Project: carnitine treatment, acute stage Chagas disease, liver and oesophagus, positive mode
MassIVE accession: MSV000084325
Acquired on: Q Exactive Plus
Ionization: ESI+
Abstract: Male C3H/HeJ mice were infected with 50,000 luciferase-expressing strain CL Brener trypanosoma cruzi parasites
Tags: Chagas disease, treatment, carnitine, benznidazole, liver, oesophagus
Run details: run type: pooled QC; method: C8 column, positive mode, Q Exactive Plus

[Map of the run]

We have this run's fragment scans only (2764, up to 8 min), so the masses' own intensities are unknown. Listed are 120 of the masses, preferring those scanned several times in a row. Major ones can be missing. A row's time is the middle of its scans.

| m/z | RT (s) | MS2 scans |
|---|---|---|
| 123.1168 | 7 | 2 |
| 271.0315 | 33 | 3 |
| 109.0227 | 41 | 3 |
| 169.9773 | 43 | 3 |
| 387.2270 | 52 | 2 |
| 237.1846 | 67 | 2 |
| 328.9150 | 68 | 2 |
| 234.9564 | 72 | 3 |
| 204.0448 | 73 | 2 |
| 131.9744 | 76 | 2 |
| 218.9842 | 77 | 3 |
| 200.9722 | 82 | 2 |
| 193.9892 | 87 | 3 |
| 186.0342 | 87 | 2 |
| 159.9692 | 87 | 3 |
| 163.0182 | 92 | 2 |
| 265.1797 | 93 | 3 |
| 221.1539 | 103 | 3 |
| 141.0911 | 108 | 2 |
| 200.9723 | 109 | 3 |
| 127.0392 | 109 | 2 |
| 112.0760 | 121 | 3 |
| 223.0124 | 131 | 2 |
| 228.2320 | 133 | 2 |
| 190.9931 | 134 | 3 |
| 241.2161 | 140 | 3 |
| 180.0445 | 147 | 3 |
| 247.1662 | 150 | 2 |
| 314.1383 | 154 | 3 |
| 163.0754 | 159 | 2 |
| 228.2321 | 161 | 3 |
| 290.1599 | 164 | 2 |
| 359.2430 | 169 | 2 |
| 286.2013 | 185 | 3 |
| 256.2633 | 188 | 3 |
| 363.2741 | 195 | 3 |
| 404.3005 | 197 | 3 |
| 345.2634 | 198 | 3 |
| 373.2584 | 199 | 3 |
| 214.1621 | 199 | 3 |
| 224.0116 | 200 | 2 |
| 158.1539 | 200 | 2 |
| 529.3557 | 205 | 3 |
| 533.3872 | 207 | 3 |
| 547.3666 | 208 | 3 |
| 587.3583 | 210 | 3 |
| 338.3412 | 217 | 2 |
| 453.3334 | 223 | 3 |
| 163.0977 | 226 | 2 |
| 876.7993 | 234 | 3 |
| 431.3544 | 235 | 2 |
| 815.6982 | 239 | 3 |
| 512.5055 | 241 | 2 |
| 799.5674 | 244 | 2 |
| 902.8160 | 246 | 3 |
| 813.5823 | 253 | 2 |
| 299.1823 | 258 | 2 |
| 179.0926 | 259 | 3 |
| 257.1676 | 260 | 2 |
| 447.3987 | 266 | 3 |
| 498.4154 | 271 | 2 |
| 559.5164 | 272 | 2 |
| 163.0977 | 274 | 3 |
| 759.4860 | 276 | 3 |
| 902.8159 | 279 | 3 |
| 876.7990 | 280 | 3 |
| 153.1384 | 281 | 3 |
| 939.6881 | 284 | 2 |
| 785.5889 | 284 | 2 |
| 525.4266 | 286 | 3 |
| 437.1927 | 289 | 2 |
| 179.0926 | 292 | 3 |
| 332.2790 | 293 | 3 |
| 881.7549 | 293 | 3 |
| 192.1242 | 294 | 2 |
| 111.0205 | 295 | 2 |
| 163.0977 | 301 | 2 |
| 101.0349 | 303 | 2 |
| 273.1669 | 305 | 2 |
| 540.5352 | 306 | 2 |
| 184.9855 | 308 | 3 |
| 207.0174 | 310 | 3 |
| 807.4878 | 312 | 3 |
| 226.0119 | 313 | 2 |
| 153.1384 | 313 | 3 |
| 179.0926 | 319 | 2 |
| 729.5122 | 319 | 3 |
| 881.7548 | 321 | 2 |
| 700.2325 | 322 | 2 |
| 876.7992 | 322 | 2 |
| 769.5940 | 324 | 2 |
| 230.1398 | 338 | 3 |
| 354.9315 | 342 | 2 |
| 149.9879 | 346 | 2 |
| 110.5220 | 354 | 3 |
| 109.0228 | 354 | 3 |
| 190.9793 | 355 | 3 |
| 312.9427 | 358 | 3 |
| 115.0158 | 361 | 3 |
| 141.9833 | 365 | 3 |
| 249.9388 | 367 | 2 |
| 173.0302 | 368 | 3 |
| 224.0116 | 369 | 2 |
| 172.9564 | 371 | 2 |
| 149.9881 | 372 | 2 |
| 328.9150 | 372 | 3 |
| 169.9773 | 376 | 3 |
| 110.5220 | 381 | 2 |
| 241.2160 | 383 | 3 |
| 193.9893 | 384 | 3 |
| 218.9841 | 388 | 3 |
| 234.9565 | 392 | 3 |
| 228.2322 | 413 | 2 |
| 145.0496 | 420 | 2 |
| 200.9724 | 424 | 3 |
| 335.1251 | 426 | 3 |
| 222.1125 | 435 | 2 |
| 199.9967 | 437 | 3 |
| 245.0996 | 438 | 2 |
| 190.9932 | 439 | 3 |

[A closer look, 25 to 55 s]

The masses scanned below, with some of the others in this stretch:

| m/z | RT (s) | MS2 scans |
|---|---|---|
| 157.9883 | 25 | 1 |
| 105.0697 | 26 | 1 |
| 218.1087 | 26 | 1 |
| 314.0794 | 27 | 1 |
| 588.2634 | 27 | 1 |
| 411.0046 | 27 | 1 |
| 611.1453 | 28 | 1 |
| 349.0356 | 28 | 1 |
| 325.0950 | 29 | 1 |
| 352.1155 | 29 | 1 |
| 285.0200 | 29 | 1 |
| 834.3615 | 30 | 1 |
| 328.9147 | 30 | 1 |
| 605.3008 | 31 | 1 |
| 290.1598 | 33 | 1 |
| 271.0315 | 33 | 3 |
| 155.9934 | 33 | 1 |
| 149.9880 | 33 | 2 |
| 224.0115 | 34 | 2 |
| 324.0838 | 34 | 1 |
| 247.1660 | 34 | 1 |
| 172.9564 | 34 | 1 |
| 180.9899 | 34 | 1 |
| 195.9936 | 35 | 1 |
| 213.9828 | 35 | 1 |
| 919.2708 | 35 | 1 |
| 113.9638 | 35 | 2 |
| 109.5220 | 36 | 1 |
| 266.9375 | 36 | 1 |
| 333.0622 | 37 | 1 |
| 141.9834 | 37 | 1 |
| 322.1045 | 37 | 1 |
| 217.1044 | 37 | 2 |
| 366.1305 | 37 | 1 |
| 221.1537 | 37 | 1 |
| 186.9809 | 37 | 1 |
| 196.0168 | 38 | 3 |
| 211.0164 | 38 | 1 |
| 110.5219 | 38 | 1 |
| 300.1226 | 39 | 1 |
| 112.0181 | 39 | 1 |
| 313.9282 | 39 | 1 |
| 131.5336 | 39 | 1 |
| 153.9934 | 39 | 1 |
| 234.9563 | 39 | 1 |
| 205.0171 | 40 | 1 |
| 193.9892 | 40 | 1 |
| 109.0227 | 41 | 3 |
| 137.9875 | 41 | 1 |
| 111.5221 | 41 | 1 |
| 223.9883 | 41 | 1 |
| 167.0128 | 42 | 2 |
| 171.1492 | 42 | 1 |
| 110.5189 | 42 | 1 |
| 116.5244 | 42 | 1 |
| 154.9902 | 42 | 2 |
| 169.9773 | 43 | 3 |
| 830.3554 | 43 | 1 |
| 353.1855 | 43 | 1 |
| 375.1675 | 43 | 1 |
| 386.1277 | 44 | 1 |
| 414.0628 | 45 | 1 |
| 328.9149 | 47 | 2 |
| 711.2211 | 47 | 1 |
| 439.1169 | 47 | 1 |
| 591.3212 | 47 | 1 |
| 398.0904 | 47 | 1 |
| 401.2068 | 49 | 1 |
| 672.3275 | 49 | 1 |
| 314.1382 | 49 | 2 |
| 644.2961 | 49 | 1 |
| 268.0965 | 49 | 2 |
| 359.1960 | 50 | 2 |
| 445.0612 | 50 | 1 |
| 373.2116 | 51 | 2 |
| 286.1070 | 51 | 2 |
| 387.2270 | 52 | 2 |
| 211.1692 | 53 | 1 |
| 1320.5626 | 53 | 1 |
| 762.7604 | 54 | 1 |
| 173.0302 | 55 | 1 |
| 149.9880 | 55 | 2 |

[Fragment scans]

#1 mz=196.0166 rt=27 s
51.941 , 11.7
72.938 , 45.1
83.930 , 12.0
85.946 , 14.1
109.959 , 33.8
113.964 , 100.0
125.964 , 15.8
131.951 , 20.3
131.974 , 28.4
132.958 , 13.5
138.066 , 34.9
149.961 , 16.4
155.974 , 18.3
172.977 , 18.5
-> Likely inorganic or metal-containing ion.

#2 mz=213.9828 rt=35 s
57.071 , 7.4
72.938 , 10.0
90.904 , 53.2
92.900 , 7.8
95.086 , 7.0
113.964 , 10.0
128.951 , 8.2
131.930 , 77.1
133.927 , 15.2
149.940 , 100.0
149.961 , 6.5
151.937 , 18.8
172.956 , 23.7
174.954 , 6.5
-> Likely inorganic or metal-containing ion.

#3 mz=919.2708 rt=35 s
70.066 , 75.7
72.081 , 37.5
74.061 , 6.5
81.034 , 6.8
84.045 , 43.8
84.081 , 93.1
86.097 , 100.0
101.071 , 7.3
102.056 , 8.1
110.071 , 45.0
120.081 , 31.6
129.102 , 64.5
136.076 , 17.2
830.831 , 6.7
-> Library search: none. Formula: undetermined. Fragments with one fitting formula: 136.076 C8H10NO+, 129.102 C6H13N2O+, 120.081 C8H10N+, 110.071 C5H8N3+, 102.056 C4H8NO2+, 101.071 C4H9N2O+, 86.097 C5H12N+, 84.081 C5H10N+, 84.045 C4H6NO+, 81.034 C5H5O+, 74.061 C3H8NO+, 72.081 C4H10N+, 70.066 C4H8N+. Often a marker: 136.076 (tyrosine immonium), 120.081 (phenylalanine immonium), 110.071 (histidine immonium); isomers are possible.

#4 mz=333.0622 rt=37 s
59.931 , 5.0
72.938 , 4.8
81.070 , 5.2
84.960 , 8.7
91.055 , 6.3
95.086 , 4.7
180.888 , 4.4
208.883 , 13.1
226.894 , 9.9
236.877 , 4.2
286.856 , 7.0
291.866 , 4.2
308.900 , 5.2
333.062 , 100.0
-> Likely inorganic or metal-containing ion.

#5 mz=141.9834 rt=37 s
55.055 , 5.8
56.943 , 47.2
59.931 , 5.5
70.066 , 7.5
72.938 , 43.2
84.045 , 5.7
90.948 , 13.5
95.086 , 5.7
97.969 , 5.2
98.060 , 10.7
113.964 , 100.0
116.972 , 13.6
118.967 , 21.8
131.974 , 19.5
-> Likely inorganic or metal-containing ion.

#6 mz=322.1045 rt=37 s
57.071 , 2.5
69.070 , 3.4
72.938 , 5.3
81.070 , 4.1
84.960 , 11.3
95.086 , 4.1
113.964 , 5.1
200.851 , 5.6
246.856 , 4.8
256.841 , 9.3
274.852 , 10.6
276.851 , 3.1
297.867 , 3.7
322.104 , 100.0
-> Ion formula C17H17NNaO4+; adduct and structure open. Another ion of the same compound would help confirm this.

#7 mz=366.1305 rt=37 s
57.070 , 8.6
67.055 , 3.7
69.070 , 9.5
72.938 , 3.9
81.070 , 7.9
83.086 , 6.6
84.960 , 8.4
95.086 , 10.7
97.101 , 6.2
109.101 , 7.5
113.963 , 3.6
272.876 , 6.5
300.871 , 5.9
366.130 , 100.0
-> Tentative composition C19H21NNaO5+.
Peak formulas, by exact mass:
57.070 = C4H9+
67.055 = C5H7+
69.070 = C5H9+
81.070 = C6H9+
83.086 = C6H11+
95.086 = C7H11+
97.101 = C7H13+
109.101 = C8H13+
366.130 = precursor

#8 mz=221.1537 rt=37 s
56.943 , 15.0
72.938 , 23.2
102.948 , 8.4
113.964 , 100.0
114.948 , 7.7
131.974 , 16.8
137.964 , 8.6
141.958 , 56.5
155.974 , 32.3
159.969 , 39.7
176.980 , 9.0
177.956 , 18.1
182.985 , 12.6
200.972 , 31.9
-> Tentative composition C14H21O2+. This scan alone may not settle the call. Some main peaks are unassigned, so the spectrum may be mixed.

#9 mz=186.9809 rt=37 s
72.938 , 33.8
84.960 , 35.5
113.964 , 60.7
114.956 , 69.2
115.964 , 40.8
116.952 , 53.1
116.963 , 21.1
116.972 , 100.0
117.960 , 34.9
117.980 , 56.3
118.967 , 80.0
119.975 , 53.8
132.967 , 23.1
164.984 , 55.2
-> Likely inorganic or metal-containing ion.

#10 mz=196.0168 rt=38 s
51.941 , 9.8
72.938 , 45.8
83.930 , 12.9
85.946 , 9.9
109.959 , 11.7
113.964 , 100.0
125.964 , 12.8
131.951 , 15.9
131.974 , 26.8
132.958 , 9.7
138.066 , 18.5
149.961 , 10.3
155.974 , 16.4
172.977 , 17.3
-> Likely inorganic or metal-containing ion.

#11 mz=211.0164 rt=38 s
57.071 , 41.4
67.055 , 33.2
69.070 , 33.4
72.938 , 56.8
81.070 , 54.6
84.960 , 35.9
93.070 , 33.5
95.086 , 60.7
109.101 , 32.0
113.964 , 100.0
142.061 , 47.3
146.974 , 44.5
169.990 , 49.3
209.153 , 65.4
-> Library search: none. Formula: undetermined. Fragments with one fitting formula: 67.055 C5H7+.

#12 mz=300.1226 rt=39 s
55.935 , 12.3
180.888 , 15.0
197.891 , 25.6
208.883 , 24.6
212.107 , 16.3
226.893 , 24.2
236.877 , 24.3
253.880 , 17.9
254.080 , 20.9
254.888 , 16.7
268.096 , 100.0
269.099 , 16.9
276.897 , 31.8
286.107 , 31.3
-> Ion formula C17H18NO4+; adduct and structure open. Some main peaks are unassigned, so the spectrum may be mixed.

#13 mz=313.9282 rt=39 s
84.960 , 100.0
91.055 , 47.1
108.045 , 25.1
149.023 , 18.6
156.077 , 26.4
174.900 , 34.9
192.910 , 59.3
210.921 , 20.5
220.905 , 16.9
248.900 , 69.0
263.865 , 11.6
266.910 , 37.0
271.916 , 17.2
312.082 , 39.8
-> Likely inorganic or metal-containing ion.

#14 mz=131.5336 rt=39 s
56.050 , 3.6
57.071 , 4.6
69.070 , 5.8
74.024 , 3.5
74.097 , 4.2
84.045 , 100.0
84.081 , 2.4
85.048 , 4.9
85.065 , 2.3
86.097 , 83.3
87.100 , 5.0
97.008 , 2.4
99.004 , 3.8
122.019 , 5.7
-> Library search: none. Formula: undetermined.

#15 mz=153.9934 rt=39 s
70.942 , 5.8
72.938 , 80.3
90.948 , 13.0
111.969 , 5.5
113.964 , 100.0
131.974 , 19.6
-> Likely inorganic or metal-containing ion.

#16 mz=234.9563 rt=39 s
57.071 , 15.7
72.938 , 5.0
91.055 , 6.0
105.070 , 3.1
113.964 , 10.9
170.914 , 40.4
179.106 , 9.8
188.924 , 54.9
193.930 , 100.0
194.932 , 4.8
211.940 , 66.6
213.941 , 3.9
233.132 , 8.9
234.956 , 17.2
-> Likely inorganic or metal-containing ion.

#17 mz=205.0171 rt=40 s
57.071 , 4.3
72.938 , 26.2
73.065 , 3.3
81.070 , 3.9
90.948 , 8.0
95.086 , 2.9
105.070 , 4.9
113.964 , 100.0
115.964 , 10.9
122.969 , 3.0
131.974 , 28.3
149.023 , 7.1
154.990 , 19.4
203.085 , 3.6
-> Likely inorganic or metal-containing ion.

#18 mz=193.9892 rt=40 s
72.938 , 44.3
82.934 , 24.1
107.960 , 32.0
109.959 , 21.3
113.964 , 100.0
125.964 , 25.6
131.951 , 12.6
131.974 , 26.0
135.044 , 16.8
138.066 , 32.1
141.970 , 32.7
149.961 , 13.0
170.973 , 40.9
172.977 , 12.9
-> Likely inorganic or metal-containing ion.

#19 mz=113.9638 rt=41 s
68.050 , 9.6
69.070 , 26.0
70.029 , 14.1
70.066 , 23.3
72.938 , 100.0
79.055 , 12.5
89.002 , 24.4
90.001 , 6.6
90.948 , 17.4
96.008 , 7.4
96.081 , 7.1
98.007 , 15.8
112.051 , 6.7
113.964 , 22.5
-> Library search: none. Formula: undetermined.

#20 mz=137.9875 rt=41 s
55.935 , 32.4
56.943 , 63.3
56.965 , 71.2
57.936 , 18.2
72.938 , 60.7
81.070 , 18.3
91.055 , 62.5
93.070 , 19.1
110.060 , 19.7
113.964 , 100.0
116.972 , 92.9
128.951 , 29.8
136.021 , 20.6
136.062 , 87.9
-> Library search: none. Formula: undetermined.

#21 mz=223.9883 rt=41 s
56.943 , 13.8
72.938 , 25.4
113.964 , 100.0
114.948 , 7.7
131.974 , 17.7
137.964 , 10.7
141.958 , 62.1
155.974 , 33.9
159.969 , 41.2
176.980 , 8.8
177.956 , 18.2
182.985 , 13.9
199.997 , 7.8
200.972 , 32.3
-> Likely inorganic or metal-containing ion.

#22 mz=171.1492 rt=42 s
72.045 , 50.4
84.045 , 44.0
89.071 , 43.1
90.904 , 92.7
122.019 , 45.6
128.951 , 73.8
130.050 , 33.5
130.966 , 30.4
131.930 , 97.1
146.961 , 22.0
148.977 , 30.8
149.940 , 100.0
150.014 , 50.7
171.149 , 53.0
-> Tentative composition C9H19N2O+. This scan alone may not settle the call. Some main peaks are unassigned, so the spectrum may be mixed.

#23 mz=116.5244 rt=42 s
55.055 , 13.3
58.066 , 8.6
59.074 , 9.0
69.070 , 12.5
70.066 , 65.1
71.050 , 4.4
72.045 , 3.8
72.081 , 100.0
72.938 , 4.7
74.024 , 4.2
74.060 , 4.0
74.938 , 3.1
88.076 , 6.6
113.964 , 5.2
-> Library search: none. Formula: undetermined.

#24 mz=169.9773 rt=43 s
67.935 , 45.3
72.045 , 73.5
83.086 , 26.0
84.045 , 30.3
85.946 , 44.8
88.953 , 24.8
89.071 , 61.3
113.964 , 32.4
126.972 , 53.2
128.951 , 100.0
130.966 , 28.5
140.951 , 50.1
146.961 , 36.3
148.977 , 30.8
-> Likely inorganic or metal-containing ion.

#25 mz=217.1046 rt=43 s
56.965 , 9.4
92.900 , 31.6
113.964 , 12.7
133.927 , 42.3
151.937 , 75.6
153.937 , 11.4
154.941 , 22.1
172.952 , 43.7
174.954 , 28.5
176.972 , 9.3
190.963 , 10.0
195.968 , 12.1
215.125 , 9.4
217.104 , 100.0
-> Likely inorganic or metal-containing ion. This scan alone may not settle the call.

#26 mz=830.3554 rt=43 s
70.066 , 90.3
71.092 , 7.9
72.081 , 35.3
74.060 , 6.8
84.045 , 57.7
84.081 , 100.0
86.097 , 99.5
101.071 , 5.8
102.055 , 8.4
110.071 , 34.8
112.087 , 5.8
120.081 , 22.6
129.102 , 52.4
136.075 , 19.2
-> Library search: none. Formula: undetermined. Fragments with one fitting formula: 129.102 C6H13N2O+, 120.081 C8H10N+, 112.087 C5H10N3+, 110.071 C5H8N3+, 102.055 C4H8NO2+, 101.071 C4H9N2O+, 86.097 C5H12N+, 84.081 C5H10N+, 84.045 C4H6NO+, 74.060 C3H8NO+, 72.081 C4H10N+, 70.066 C4H8N+. Often a marker: 120.081 (phenylalanine immonium), 110.071 (histidine immonium), 86.097 (leucine or isoleucine immonium); isomers are possible.

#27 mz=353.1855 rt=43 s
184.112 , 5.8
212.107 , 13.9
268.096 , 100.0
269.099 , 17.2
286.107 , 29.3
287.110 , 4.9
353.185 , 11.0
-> Likely formula C21H24N2O3 ([M+H]+, ion C21H25N2O3+).
Ranked candidates for C21H24N2O3 [M+H]+:
O=C(c1cc2cc3c4c(c2oc1=O)CCCN4CCC3)N1CCCCC1, p=40%
not listed, p=60%
Peak formulas, by exact mass:
184.112 = C13H14N+ loss of C8H11NO3
212.107 = C14H14NO+ loss of C7H11NO2
268.096 = C16H14NO3+ loss of C5H11N
353.185 = precursor

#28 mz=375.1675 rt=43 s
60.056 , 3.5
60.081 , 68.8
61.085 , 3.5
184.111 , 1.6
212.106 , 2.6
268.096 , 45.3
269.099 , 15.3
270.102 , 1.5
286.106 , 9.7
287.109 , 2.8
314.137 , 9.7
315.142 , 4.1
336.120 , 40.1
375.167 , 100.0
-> Comes out with scan 27, and the two masses fit one molecule, C21H24N2O3, as [M+H]+ there and [M+Na]+ here. The ion is then C21H24N2NaO3+.
Peak formulas, by exact mass:
60.081 = C3H10N+
268.096 = C16H14NO3+ loss of C5H10NNa
286.106 = C17H15N2NaO+•
314.137 = C19H19N2NaO+•
375.167 = precursor

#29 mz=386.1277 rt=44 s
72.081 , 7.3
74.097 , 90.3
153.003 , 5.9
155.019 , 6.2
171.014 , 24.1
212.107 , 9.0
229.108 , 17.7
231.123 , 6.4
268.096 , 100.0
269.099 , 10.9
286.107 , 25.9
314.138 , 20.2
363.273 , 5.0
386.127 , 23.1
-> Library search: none. Formula: undetermined. Fragments with one fitting formula: 74.097 C4H12N+, 72.081 C4H10N+.

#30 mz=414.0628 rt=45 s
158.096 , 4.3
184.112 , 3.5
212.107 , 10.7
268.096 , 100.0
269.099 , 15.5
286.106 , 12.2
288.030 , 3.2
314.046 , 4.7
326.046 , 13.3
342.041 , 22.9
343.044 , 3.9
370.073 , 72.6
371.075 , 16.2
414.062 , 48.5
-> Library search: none. Ranked ion formulas (unconfirmed): C12H20N3O9S2+, score 0.20. Precursor loses CO2 to 370.073.

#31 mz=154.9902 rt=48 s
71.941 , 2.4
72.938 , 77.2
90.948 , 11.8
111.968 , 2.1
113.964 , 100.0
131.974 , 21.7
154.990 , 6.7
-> Likely inorganic or metal-containing ion.

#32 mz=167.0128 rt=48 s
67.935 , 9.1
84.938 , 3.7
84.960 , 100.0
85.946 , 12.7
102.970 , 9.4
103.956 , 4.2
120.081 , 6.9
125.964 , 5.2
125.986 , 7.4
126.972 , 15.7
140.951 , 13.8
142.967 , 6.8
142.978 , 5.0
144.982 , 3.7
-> Likely inorganic or metal-containing ion.

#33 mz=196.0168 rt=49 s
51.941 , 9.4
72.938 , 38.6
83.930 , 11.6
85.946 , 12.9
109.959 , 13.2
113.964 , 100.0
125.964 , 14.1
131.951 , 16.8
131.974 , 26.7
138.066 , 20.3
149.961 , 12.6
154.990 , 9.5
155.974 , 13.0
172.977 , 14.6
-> Likely inorganic or metal-containing ion.

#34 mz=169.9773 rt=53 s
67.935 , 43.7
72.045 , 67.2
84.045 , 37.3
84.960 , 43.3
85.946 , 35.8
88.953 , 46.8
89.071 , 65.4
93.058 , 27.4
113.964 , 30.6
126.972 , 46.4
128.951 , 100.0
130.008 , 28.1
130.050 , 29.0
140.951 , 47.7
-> Likely inorganic or metal-containing ion.

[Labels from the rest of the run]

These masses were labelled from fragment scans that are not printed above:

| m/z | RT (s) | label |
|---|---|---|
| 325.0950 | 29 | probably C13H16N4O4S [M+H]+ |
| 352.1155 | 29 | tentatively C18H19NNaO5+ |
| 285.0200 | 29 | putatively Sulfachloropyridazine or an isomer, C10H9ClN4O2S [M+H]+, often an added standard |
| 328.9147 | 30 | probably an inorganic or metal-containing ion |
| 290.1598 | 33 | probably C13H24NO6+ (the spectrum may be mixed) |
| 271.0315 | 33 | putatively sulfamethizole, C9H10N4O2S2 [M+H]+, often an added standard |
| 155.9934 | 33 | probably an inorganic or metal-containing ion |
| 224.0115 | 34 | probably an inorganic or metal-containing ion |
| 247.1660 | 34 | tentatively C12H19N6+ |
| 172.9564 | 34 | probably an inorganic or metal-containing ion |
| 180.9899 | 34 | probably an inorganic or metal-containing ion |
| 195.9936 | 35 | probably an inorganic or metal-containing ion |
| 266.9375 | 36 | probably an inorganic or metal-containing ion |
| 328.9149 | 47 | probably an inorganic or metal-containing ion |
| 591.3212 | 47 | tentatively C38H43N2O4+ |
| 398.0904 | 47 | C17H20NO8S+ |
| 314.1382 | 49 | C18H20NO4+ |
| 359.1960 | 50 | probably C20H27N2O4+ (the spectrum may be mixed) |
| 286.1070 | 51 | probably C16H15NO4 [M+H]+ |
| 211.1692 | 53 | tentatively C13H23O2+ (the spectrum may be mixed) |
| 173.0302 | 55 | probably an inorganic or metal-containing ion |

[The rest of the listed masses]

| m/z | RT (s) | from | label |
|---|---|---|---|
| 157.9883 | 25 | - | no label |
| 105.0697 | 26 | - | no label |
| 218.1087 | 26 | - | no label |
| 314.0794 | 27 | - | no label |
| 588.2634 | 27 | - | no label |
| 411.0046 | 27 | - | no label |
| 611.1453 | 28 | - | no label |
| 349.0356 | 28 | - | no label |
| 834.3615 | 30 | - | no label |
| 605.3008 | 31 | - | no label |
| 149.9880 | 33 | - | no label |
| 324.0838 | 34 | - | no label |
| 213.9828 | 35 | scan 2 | probably an inorganic or metal-containing ion |
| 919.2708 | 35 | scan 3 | no label |
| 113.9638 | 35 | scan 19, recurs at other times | no label (perhaps background, or a peak's tail) |
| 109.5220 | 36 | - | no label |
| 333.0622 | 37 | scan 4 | probably an inorganic or metal-containing ion |
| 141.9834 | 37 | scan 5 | probably an inorganic or metal-containing ion |
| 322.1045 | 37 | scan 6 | probably C17H17NNaO4+ |
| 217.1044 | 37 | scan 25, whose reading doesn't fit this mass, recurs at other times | no label (perhaps background, or a peak's tail) |
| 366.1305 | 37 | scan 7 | tentatively C19H21NNaO5+ |
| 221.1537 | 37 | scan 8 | tentatively C14H21O2+ (the spectrum may be mixed) |
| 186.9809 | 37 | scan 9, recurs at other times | probably an inorganic or metal-containing ion (perhaps background, or a peak's tail) |
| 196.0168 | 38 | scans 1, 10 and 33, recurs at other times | probably an inorganic or metal-containing ion (perhaps background, or a peak's tail) |
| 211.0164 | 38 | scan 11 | no label |
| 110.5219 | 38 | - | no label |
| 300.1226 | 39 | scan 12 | probably C17H18NO4+ (the spectrum may be mixed) |
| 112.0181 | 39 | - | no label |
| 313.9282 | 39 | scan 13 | probably an inorganic or metal-containing ion |
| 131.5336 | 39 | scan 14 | no label |
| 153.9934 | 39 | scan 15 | probably an inorganic or metal-containing ion |
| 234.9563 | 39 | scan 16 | probably an inorganic or metal-containing ion |
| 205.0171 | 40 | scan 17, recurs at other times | probably an inorganic or metal-containing ion (perhaps background, or a peak's tail) |
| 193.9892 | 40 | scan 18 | probably an inorganic or metal-containing ion |
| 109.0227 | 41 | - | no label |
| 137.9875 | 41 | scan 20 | no label |
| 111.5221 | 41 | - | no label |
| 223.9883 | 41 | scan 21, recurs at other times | probably an inorganic or metal-containing ion (perhaps background, or a peak's tail) |
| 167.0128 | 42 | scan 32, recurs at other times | probably an inorganic or metal-containing ion (perhaps background, or a peak's tail) |
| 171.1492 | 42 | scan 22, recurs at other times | tentatively C9H19N2O+ (the spectrum may be mixed) (perhaps background, or a peak's tail) |
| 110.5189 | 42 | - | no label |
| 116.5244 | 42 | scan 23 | no label |
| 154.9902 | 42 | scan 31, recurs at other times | probably an inorganic or metal-containing ion (perhaps background, or a peak's tail) |
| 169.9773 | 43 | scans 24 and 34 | probably an inorganic or metal-containing ion |
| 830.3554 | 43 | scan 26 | no label |
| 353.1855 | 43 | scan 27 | probably C21H24N2O3 [M+H]+ |
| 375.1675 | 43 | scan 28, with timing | probably [M+Na]+ of the molecule that gives 353.1855 (C21H24N2O3) |
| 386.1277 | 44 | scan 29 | no label |
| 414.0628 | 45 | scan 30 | no label |
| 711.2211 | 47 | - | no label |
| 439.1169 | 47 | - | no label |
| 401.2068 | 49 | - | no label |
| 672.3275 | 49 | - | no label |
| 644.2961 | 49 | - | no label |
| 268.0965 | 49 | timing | probably [M+H-H2O]+ of the molecule that gives 286.1070 (C16H15NO4) |
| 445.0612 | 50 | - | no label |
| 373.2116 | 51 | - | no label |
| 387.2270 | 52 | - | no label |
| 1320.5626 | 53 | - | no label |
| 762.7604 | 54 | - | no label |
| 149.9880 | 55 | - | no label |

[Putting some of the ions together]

- At 43 s, 2 masses probably come from one molecule, C21H24N2O3: 353.1855 [M+H]+ and 375.1675 [M+Na]+.
- At 51 s, 2 masses probably come from one molecule, C16H15NO4: 286.1070 [M+H]+ and 268.0965 [M+H-H2O]+.